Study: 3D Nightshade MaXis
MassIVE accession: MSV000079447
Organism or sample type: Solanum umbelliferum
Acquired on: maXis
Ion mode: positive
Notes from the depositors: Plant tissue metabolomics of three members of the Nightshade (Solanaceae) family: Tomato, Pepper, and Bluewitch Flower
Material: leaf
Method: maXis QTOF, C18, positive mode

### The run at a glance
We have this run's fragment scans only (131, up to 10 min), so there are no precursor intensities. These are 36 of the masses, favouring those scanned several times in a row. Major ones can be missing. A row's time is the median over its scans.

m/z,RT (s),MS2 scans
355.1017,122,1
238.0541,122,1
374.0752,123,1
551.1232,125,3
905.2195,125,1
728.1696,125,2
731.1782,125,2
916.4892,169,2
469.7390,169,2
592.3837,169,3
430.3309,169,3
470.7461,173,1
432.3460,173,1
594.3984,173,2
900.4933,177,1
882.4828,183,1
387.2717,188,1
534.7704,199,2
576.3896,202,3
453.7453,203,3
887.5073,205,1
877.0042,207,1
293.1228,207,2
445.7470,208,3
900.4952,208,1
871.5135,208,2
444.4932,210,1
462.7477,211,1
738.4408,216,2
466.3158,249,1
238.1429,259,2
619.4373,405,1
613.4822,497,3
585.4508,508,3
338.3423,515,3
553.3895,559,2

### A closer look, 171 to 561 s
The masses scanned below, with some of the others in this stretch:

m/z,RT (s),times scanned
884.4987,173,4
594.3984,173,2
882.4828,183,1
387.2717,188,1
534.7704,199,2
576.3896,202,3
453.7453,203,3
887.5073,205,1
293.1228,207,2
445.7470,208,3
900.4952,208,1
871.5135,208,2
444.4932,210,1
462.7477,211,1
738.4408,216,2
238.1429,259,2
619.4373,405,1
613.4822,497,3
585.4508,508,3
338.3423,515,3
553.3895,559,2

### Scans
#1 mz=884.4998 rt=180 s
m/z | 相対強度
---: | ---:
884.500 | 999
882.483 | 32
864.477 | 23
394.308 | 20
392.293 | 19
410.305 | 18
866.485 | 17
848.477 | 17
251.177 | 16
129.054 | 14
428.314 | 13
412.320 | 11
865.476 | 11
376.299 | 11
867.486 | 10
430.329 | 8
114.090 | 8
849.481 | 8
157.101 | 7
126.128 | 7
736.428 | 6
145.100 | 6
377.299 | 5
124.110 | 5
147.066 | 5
Likely formula C45H73NO16 ([M+H]+, ion C45H74NO16+). Class: Steroids and steroid derivatives.
Chance of each structure for C45H73NO16 [M+H]+: CC1CCC2(NC1)OC1CC3C4CC=C5CC(OC6OC(CO)C(OC7OC(C)C(O)C(O)C7O)C(O)C6OC6OC(C)C(O)C(O)C6O)CCC5(C)C4CC(O)C3(C)C1C2C (12%); CC1CCC2(NC1)OC1CC3C4CC=C5CC(OC6OC(CO)C(O)C(O)C6OC6OC(C)C(OC7OC(C)C(O)C(O)C7O)C(O)C6O)CCC5(C)C4CC(O)C3(C)C1C2C (6%); CC1CCC2(NC1)OC1CC3C4CC=C5CC(OC6OC(CO)C(O)C(OC7OC(C)C(O)C(O)C7O)C6OC6OC(C)C(O)C(O)C6O)CCC5(C)C4CC(O)C3(C)C1C2C (in silico) (4%); other (78%)
Peaks: 884.500 precursor; 866.485 C45H72NO15+ (H2O lost); 848.477 C45H70NO14+ (2 H2O lost); 736.428 C39H62NO12+; 428.314 C27H42NO3+; 412.320 C27H42NO2+; 410.305 C27H40NO2+; 394.308 C27H40NO+; 392.293 C27H38NO+; 376.299 C27H38N+; 157.101 C12H13+; 147.066 C6H11O4+; 145.100 C11H13+; 129.054 C6H9O3+; 126.128 C8H16N+; 114.090 C6H12NO+

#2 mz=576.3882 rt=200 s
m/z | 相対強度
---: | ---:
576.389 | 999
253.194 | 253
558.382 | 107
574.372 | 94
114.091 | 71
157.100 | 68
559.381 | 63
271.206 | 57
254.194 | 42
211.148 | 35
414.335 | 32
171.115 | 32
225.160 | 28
[M+H]+ of C33H53NO7; a weak lead is 3beta-{O-glucopyranosyloxy}-22alphaN-spirosol-5-ene, CC1CCC2(NC1)OC1CC3C4CC=C5CC(OC6OC(CO)C(O)C(O)C6O)CCC5(C)C4CCC3(C)C1C2C or something close to it. Class: Steroids and steroid derivatives.
Peaks: 576.389 precursor; 558.382 C33H52NO6+ (H2O lost); 414.335 C27H44NO2+; 271.206 C19H27O+; 253.194 C19H25+; 211.148 C16H19+; 171.115 C13H15+; 157.100 C12H13+; 114.091 C6H12NO+

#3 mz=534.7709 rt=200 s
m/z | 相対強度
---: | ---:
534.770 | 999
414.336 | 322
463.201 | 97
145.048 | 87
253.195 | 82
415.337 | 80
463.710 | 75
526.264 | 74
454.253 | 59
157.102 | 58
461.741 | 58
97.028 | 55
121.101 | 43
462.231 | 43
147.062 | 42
Fragments with one fitting formula: 157.102 C12H13+, 121.101 C9H13+.

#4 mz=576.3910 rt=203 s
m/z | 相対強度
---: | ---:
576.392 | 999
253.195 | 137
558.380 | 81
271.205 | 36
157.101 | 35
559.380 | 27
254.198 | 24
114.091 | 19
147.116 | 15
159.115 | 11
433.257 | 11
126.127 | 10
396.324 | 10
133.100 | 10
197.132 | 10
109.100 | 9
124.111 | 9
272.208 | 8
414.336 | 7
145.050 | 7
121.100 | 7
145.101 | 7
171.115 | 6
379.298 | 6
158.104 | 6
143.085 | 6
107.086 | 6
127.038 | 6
[M+H]+ of C33H53NO7; a weak lead is 3beta-{O-glucopyranosyloxy}-22alphaN-spirosol-5-ene, CC1CCC2(NC1)OC1CC3C4CC=C5CC(OC6OC(CO)C(O)C(O)C6O)CCC5(C)C4CCC3(C)C1C2C or something close to it.
Peaks: 576.392 precursor; 558.380 C33H52NO6+ (H2O lost); 433.257 C25H37O6+; 414.336 C27H44NO2+; 396.324 C27H42NO+; 379.298 C27H39O+; 271.205 C19H27O+; 253.195 C19H25+; 197.132 C15H17+; 159.115 C12H15+; 157.101 C12H13+; 147.116 C11H15+; 145.101 C11H13+; 145.050 C6H9O4+; 143.085 C11H11+; 133.100 C10H13+; 127.038 C6H7O3+; 126.127 C8H16N+; 124.111 C8H14N+; 121.100 C9H13+; 114.091 C6H12NO+; 109.100 C8H13+; 107.086 C8H11+

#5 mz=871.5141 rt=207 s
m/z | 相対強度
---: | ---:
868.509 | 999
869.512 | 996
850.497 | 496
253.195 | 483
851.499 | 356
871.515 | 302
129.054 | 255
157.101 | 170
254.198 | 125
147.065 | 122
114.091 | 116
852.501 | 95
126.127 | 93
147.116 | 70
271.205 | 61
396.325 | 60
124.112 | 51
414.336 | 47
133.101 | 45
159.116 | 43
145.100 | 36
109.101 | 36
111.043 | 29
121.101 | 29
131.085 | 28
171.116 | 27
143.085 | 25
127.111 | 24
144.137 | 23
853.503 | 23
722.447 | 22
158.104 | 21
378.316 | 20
Fragments with one fitting formula: 157.101 C12H13+, 147.116 C11H15+, 126.127 C8H16N+.

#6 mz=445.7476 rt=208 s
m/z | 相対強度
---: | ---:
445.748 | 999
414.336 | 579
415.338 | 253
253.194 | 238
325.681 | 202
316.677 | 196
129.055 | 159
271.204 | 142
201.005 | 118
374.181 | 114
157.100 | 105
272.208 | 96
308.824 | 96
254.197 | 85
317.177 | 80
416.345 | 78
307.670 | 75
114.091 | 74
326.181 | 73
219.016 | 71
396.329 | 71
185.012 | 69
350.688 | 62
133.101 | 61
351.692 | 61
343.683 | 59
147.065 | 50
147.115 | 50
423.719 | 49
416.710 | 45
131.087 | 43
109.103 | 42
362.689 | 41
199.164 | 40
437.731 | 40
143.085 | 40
Fragments with one fitting formula: 143.085 C11H11+, 131.087 C10H11+.

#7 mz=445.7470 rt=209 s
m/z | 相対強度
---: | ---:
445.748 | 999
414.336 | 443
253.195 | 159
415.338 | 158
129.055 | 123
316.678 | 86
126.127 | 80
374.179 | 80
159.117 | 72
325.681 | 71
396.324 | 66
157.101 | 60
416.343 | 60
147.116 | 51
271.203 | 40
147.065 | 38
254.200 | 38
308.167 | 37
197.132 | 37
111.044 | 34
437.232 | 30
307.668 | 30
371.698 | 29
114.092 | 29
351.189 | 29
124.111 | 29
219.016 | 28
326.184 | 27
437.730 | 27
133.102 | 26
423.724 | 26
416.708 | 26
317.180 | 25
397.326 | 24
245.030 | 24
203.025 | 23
Fragments with one fitting formula: 159.117 C12H15+, 157.101 C12H13+, 133.102 C10H13+, 126.127 C8H16N+.

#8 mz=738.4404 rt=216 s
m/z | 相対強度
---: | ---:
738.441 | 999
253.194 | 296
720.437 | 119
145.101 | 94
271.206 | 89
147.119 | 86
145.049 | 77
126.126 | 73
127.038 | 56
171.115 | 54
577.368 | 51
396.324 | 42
[M+H]+ of C39H63NO12; a weak lead is CC1CCC2(NC1)OC1CC3C4CC=C5CC(OC6OC(CO)C(O)C(OC7OC(CO)C(O)C(O)C7O)C6O)CCC5(C)C4CCC3(C)C1C2C or something close to it. Class: Steroids and steroid derivatives.
Chance of each structure for C39H63NO12 [M+H]+: CC1CCC2(NC1)OC1CC3C4CC=C5CC(OC6OC(CO)C(O)C(OC7OC(CO)C(O)C(O)C7O)C6O)CCC5(C)C4CCC3(C)C1C2C (21%); CC1CCC2(NC1)OC1CC3C4CC=C5CC(OC6OC(CO)C(OC7OC(CO)C(O)C(O)C7O)C(O)C6O)CCC5(C)C4CCC3(C)C1C2C (in silico) (7%); other (72%)
Peaks: 738.441 precursor; 720.437 C39H62NO11+ (H2O lost); 577.368 C33H53O8+; 271.206 C19H27O+; 253.194 C19H25+; 145.101 C11H13+; 145.049 C6H9O4+; 127.038 C6H7O3+

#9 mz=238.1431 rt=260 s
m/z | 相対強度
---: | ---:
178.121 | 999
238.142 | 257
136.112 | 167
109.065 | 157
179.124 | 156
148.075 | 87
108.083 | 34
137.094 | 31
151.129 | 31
Likely formula C13H19NO3 ([M+H]+, ion C13H20NO3+).
Peaks: 238.142 precursor; 178.121 C11H16NO+ (C2H4O2 lost); 148.075 C9H10NO+ (C4H10O2 lost); 136.112 C9H14N+; 109.065 C7H9O+

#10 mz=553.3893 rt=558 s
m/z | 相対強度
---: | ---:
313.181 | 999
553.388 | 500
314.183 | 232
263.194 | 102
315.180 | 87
Likely formula C30H58O5S ([M+Na]+, ion C30H58NaO5S+).
Chance of each structure for C30H58O5S [M+Na]+: Didodecyl 3,3'-sulphinylbispropionate, CCCCCCCCCCCCOC(=O)CC[S+]([O-])CCC(=O)OCCCCCCCCCCCC (37%); other (63%)

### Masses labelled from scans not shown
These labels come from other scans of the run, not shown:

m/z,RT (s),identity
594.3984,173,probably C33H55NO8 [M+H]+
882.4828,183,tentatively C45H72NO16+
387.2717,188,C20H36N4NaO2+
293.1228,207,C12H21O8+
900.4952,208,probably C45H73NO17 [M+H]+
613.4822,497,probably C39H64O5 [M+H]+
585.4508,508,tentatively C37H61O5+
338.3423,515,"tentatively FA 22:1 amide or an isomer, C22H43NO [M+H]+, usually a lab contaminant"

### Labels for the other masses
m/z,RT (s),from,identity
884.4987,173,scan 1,probably C45H73NO16 [M+H]+
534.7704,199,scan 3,unassigned
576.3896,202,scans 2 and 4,"tentatively 3beta-{O-glucopyranosyloxy}-22alphaN-spirosol-5-ene or an isomer, C33H53NO7 [M+H]+"
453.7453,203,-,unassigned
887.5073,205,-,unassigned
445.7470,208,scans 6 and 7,unassigned
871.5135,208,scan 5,unassigned
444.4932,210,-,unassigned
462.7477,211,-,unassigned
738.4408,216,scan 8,"tentatively CC1CCC2(NC1)OC1CC3C4CC=C5CC(OC6OC(CO)C(O)C(OC7OC(CO)C(O)C(O)C7O)C6O)CCC5(C)C4CCC3(C)C1C2C or an isomer, C39H63NO12 [M+H]+"
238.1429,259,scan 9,probably C13H19NO3 [M+H]+
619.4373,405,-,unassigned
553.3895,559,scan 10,probably C30H58O5S [M+Na]+